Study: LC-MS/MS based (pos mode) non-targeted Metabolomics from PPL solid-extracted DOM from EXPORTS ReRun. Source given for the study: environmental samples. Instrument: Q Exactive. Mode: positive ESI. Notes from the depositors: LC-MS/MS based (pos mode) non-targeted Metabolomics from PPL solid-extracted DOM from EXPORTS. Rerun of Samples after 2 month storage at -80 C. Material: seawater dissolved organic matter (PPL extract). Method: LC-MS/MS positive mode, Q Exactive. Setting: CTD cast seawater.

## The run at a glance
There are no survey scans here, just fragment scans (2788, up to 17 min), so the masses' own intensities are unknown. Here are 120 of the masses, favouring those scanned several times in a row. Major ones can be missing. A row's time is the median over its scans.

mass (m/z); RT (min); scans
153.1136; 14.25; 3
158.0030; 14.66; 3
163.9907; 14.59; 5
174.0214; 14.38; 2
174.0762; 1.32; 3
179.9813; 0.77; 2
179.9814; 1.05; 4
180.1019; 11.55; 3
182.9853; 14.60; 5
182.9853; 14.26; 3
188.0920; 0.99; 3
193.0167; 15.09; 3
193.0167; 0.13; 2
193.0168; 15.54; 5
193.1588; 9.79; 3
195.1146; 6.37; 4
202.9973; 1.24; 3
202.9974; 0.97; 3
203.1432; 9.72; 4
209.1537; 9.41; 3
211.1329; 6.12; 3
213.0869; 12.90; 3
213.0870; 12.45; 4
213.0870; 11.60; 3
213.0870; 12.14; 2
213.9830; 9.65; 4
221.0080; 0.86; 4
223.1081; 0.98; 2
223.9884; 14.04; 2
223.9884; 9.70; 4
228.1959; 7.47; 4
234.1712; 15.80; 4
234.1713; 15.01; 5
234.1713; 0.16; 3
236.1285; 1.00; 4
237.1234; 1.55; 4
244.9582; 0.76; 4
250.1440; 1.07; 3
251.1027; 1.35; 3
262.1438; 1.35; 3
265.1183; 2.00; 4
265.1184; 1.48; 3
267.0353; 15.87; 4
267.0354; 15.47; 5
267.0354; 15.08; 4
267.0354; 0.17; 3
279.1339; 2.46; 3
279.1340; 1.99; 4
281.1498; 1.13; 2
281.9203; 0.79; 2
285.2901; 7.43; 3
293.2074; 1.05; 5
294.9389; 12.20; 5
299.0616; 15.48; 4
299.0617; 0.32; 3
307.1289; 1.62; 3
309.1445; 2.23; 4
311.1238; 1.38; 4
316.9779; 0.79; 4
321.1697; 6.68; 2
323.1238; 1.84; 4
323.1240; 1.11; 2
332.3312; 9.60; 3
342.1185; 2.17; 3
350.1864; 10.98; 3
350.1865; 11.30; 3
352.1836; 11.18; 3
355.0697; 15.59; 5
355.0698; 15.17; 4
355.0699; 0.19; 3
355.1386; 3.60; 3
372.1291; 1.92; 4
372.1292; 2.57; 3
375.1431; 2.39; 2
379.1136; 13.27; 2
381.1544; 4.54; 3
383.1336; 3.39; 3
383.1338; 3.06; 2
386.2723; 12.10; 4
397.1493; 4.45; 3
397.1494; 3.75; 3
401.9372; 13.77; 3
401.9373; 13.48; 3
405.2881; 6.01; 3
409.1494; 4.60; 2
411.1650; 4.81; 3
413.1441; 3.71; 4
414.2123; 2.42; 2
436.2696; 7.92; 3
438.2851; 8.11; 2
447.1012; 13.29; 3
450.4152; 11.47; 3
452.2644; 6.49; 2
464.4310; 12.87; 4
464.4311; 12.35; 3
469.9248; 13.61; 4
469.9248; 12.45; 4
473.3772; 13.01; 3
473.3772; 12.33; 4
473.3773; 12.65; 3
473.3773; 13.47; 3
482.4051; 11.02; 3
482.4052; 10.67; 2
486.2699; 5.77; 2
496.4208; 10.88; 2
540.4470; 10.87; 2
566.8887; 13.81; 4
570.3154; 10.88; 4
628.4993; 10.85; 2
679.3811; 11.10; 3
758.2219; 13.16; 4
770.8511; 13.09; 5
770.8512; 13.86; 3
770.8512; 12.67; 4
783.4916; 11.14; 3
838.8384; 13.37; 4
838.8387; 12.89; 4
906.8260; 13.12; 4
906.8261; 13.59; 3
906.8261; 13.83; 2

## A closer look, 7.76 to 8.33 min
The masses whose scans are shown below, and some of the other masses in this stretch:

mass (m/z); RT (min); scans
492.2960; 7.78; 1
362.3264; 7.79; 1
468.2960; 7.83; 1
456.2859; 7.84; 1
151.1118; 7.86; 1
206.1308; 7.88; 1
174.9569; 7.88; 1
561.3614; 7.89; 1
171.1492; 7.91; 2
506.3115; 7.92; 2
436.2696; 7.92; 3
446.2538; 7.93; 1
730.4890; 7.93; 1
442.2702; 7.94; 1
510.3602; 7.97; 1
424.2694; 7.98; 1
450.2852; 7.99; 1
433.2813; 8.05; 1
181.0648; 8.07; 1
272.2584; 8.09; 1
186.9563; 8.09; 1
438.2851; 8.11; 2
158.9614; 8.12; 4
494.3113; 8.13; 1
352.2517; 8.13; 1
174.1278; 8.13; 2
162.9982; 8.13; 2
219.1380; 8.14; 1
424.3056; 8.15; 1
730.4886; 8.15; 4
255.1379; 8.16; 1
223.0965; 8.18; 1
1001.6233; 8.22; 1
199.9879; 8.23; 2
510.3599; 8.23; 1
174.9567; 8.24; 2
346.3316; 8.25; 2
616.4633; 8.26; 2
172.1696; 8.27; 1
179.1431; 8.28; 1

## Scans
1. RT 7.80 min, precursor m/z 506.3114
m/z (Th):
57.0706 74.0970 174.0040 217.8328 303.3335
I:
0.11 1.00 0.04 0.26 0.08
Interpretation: Best ion formula, uncertain: C28H44NO7+. (p = 0.79).
Annotated peaks: 57.0706 C4H9+; 74.0970 C4H12N+

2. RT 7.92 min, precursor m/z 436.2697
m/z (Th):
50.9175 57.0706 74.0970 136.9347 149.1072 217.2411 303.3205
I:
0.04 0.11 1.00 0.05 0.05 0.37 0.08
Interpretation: Best ion formula, uncertain: C24H38NO6+. Another ion of the same compound would help confirm this. (p = 0.51).
Annotated peaks: 57.0706 C4H9+; 74.0970 C4H12N+

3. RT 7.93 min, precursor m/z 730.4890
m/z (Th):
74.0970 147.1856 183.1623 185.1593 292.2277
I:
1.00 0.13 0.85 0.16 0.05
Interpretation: Tentative formulas, best first: C42H68NO9+, score 0.62. If right, neutral C42H67NO9, [M+H]+. Under C42H68NO9+: fragments: 292.2277 C18H30NO2+, 74.0970 C4H12N+.

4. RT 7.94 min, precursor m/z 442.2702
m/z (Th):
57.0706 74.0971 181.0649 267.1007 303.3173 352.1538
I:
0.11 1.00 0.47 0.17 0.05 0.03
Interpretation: Tentative formulas, best first: C25H36N3O4+, score 0.68. If right, neutral C25H35N3O4, [M+H]+. Under C25H36N3O4+: fragments: 181.0649 C13H9O+, 74.0971 C4H12N+, 57.0706 C4H9+.

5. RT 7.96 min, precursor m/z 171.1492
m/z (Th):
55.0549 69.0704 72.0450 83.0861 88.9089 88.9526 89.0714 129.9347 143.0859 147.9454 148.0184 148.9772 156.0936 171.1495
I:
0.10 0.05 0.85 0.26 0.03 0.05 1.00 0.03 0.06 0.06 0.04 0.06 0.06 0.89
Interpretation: C9H19N2O+; most likely C9H18N2O as [M+H]+. No structure assigned. (p = 0.89).
Annotated peaks: 55.0549 C4H7+; 69.0704 C5H9+; 72.0450 C3H6NO+ (loss of C6H13N); 83.0861 C6H11+ (loss of C3H8N2O); 89.0714 C3H9N2O+ (loss of C6H10); 171.1495 C9H19N2O+ precursor
Chance of each structure for C9H18N2O [M+H]+: 3-Cyclohexyl-1,1-dimethylurea, CN(C)C(=O)NC1CCCCC1 0.14; none of these 0.86

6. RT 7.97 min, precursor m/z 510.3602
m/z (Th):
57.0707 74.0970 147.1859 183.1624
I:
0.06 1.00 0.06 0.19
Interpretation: Fragments with one fitting formula: 74.0970 C4H12N+. Tentative formulas, best first: C29H52NO4S+, score 0.32.

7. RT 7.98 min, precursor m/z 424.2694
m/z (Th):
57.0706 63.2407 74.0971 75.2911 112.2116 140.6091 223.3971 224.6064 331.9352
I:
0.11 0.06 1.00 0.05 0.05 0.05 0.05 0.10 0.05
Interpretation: Best ion formula, uncertain: C23H38NO6+. (p = 0.79).
Annotated peaks: 57.0706 C4H9+; 74.0971 C4H12N+

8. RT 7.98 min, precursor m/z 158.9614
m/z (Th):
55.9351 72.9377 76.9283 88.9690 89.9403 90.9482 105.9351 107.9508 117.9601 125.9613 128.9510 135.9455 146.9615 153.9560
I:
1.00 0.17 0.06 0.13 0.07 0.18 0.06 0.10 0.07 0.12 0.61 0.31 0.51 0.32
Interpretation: Likely salt cluster ion. (p = 0.80)

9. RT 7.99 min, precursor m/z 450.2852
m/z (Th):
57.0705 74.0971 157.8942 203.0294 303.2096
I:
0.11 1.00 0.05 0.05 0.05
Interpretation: Fragments with one fitting formula: 74.0971 C4H12N+, 57.0705 C4H9+.

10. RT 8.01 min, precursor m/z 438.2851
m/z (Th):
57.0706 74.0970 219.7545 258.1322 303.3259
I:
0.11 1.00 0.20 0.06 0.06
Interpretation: Best ion formula, uncertain: C24H40NO6+. This scan alone may not settle the call. (p = 0.80).
Annotated peaks: 57.0706 C4H9+; 74.0970 C4H12N+

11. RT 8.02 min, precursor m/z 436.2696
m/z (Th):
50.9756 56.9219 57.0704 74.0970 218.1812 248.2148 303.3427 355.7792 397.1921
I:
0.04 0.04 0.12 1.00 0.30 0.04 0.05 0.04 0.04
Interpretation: Best ion formula, uncertain: C24H38NO6+. (p = 0.56).
Annotated peaks: 57.0704 C4H9+; 74.0970 C4H12N+

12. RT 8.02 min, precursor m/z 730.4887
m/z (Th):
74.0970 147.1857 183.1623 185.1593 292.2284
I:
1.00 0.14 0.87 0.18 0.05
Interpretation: Tentative formulas, best first: C42H68NO9+, score 0.55. If right, neutral C42H67NO9, [M+H]+. Under C42H68NO9+: peaks explained: 292.2284 C18H30NO2+, 74.0970 C4H12N+.

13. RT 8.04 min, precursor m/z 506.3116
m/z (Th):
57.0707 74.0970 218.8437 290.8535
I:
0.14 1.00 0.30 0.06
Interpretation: Best ion formula, uncertain: C28H44NO7+. (p = 0.50).
Annotated peaks: 57.0707 C4H9+; 74.0970 C4H12N+

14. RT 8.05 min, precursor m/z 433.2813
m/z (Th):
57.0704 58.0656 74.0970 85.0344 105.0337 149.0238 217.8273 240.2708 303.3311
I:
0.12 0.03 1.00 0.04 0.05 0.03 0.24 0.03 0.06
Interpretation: Fragments with one fitting formula: 74.0970 C4H12N+, 57.0704 C4H9+. Tentative formulas, best first: C23H37N4O4+, score 0.36.

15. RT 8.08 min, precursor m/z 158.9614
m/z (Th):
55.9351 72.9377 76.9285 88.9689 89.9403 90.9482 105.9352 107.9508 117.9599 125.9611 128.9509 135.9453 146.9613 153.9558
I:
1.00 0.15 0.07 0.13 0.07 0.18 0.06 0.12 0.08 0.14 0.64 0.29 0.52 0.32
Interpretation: Likely salt cluster ion. (p = 0.80)

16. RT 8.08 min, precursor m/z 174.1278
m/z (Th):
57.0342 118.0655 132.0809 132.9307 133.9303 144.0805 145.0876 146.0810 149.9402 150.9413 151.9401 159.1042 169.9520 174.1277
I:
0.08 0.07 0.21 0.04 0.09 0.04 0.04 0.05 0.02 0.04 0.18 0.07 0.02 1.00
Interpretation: Likely 2,2,4-Trimethyl-1,2-dihydroquinoline, CC1=CC(C)(C)Nc2ccccc21 (C12H15N, [M+H]+).

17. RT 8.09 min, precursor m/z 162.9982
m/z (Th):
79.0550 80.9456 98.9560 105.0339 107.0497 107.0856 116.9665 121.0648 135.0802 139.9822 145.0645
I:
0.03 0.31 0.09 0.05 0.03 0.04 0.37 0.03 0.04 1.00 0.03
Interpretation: Likely inorganic or metal-containing ion. (p = 0.80)

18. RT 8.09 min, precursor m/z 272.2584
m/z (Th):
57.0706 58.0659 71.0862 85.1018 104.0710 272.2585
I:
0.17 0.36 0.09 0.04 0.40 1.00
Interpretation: Likely 2-(Dodecyldimethylammonio)acetate, CCCCCCCCCCCC[N+](C)(C)CC(=O)[O-] or a close isomer (C16H33NO2, [M+H]+). (p = 0.82).
Annotated peaks: 57.0706 C4H9+; 58.0659 C3H8N+; 71.0862 C5H11+; 85.1018 C6H13+; 104.0710 C4H10NO2+; 272.2585 C16H34NO2+ precursor

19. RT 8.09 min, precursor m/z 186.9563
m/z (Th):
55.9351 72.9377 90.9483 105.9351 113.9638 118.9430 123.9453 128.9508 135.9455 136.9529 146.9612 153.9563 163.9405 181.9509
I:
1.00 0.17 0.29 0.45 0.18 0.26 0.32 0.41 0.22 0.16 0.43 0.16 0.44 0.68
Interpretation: Likely inorganic or metal-containing ion. (p = 0.80)

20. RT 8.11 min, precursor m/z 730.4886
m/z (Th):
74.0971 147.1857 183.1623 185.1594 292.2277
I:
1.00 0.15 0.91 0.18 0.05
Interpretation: Tentative formulas, best first: C42H68NO9+, score 0.62. If right, neutral C42H67NO9, [M+H]+. Under C42H68NO9+: peaks explained: 292.2277 C18H30NO2+, 74.0971 C4H12N+.

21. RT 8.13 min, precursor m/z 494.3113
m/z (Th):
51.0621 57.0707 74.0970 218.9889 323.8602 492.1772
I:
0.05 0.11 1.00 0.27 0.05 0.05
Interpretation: Best ion formula, uncertain: C27H44NO7+. Another ion of the same compound would help confirm this. (p = 0.72).
Annotated peaks: 57.0707 C4H9+; 74.0970 C4H12N+

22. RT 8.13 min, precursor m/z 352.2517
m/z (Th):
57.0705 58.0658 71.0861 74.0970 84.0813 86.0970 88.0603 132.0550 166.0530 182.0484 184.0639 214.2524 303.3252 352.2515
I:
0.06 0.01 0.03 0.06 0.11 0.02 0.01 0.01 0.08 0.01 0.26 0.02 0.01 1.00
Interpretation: Ion formula C17H38NO4S+; adduct and structure open. (p = 0.99).
Annotated peaks: 57.0705 C4H9+; 58.0658 C3H8N+; 71.0861 C5H11+; 74.0970 C4H12N+; 84.0813 C5H10N+; 86.0970 C5H12N+; 166.0530 C5H12NO3S+; 184.0639 C5H14NO4S+; 352.2515 C17H38NO4S+ precursor

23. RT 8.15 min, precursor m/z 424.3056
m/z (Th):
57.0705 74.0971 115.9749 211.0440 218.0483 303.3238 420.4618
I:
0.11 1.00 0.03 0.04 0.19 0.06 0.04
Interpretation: Ion formula C24H42NO5+; adduct and structure open. (p = 0.90).
Annotated peaks: 57.0705 C4H9+; 74.0971 C4H12N+

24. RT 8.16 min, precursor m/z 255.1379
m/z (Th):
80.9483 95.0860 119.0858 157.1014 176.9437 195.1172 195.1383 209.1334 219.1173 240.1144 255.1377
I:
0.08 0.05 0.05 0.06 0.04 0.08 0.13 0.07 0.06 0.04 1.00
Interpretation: Ion formula C17H19O2+; adduct and structure open. (p = 0.96).
Annotated peaks: 95.0860 C7H11+; 119.0858 C9H11+; 157.1014 C12H13+ (loss of C5H6O2); 195.1172 C15H15+ (loss of C2H4O2); 209.1334 C16H17+ (loss of CH2O2); 219.1173 C17H15+ (loss of 2 H2O); 240.1144 C16H16O2+•; 255.1377 C17H19O2+ precursor
Chance of each structure for C17H18O2 [M+H]+: 3,7-dimethyl-9-phenylnona-2,4,6,8-tetraenoic acid, CC(C=Cc1ccccc1)=CC=CC(C)=CC(=O)O 0.10; none of these 0.90

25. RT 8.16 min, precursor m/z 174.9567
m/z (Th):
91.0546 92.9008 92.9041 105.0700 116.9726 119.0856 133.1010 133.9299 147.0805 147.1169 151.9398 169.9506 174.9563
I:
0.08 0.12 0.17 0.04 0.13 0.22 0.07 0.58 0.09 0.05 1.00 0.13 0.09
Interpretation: Likely inorganic or metal-containing ion. (p = 0.80)

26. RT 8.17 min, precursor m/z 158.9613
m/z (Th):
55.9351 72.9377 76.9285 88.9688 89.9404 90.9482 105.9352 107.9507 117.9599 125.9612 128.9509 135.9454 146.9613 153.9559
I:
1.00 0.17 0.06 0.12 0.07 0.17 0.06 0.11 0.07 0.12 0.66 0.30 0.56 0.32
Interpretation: Likely salt cluster ion. (p = 0.80)

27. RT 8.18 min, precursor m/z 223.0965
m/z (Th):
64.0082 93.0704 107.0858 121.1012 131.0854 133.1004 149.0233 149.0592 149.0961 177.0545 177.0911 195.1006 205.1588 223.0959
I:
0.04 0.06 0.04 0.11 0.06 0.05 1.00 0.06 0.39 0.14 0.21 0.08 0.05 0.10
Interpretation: [M+H]+ of C12H14O4; best candidate, uncertain: Diethyl phthalate, CCOC(=O)c1ccccc1C(=O)OCC. (p = 0.61). Likely class: Benzene and substituted derivatives.
Annotated peaks: 93.0704 C7H9+; 107.0858 C8H11+; 121.1012 C9H13+; 131.0854 C10H11+ (loss of C2H4O4); 149.0233 C8H5O3+ (loss of C4H10O); 149.0592 C9H9O2+ (loss of C3H6O2); 149.0961 C10H13O+ (loss of C2H2O3); 177.0545 C10H9O3+ (loss of C2H6O); 177.0911 C11H13O2+ (loss of CH2O2); 223.0959 C12H15O4+ precursor
Chance of each structure for C12H14O4 [M+H]+: Diethyl phthalate, CCOC(=O)c1ccccc1C(=O)OCC 0.61; none of these 0.39

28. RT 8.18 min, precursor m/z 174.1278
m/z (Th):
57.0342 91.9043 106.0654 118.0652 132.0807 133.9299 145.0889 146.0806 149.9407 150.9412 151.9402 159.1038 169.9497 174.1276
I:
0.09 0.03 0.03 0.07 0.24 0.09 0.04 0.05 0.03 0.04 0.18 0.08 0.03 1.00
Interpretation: Likely 2,2,4-Trimethyl-1,2-dihydroquinoline, CC1=CC(C)(C)Nc2ccccc21 (C12H15N, [M+H]+).

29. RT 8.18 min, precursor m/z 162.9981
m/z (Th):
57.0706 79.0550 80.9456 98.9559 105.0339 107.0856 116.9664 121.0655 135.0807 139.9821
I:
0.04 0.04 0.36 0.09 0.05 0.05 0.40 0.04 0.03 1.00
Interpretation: Likely inorganic or metal-containing ion. (p = 0.80)

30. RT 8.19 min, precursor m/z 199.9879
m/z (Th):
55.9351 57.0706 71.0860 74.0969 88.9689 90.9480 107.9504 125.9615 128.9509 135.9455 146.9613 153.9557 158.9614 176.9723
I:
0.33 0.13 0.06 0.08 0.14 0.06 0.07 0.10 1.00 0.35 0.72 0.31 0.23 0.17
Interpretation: Likely inorganic or metal-containing ion. (p = 0.80)

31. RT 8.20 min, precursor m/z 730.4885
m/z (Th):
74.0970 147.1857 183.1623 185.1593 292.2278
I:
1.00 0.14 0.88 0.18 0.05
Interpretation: Fragments with one fitting formula: 74.0970 C4H12N+. Tentative formulas, best first: C42H68NO9+, score 0.44.

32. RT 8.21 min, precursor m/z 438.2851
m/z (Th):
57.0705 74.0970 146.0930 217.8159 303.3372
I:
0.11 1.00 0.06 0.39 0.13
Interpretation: Best ion formula, uncertain: C24H40NO6+. This scan alone may not settle the call. (p = 0.84).
Annotated peaks: 57.0705 C4H9+; 74.0970 C4H12N+

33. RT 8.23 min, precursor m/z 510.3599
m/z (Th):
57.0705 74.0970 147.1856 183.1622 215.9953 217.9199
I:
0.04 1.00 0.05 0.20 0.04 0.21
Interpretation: Fragments with one fitting formula: 74.0970 C4H12N+. Tentative formulas, best first: C29H52NO4S+, score 0.25.

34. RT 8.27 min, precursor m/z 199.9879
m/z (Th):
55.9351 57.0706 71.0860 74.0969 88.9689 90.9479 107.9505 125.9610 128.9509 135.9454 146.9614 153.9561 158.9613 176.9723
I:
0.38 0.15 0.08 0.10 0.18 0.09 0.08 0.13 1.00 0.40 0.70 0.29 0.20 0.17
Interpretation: Likely inorganic or metal-containing ion. (p = 0.80)

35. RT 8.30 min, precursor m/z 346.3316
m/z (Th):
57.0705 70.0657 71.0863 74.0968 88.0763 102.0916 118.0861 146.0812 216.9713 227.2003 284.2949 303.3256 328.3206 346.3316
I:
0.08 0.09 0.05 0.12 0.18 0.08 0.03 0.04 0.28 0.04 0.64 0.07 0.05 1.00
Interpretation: Ion formula C20H44NO3+; adduct and structure open. (p = 1.00).
Annotated peaks: 57.0705 C4H9+; 70.0657 C4H8N+; 71.0863 C5H11+; 74.0968 C4H12N+; 88.0763 C4H10NO+; 102.0916 C5H12NO+; 118.0861 C5H12NO2+; 284.2949 C18H38NO+ (loss of C2H6O2); 346.3316 C20H44NO3+ precursor
Chance of each structure for C20H43NO3 [M+H]+: 2-[2-(2-hydroxyethoxy)ethyl-tetradecylamino]ethanol, CCCCCCCCCCCCCCN(CCO)CCOCCO 0.53; none of these 0.47

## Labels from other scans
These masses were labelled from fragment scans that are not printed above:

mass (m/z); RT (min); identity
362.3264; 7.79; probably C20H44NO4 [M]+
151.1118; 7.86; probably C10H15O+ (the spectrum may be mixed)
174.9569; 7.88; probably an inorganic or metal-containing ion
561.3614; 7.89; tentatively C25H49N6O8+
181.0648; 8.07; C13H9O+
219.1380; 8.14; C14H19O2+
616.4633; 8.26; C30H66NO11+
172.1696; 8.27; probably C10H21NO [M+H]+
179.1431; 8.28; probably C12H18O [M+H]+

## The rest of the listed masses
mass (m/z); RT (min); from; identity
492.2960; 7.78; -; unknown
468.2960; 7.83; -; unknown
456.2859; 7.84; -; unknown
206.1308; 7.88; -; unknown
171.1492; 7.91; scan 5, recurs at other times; probably C9H18N2O [M+H]+ (perhaps background, or a peak's tail)
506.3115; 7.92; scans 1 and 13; tentatively C28H44NO7+
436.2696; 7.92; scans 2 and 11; tentatively C24H38NO6+
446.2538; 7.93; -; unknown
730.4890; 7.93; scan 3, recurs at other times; unknown (perhaps background, or a peak's tail)
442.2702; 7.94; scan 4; unknown
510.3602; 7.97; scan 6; unknown
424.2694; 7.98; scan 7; tentatively C23H38NO6+
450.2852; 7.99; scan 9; unknown
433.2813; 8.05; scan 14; unknown
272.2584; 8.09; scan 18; likely 2-(Dodecyldimethylammonio)acetate or an isomer, C16H33NO2 [M+H]+, usually a lab contaminant
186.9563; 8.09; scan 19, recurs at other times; probably an inorganic or metal-containing ion (perhaps background, or a peak's tail)
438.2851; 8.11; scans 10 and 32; tentatively C24H40NO6+
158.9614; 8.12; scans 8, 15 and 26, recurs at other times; probably a salt cluster ion (perhaps background, or a peak's tail)
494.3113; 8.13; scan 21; tentatively C27H44NO7+
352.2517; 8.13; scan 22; C17H38NO4S+
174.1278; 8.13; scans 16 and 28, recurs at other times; likely 2,2,4-Trimethyl-1,2-dihydroquinoline, C12H15N [M+H]+, usually a lab contaminant (perhaps background, or a peak's tail)
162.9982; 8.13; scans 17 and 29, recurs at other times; probably an inorganic or metal-containing ion (perhaps background, or a peak's tail)
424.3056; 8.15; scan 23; C24H42NO5+
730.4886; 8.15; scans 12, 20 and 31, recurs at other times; unknown (perhaps background, or a peak's tail)
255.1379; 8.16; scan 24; C17H19O2+
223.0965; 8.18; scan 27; tentatively Diethyl phthalate, C12H14O4 [M+H]+, usually a lab contaminant
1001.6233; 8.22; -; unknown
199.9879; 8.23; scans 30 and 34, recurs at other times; probably an inorganic or metal-containing ion (perhaps background, or a peak's tail)
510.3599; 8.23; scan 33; unknown
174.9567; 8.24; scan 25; probably an inorganic or metal-containing ion
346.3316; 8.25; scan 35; C20H44NO3+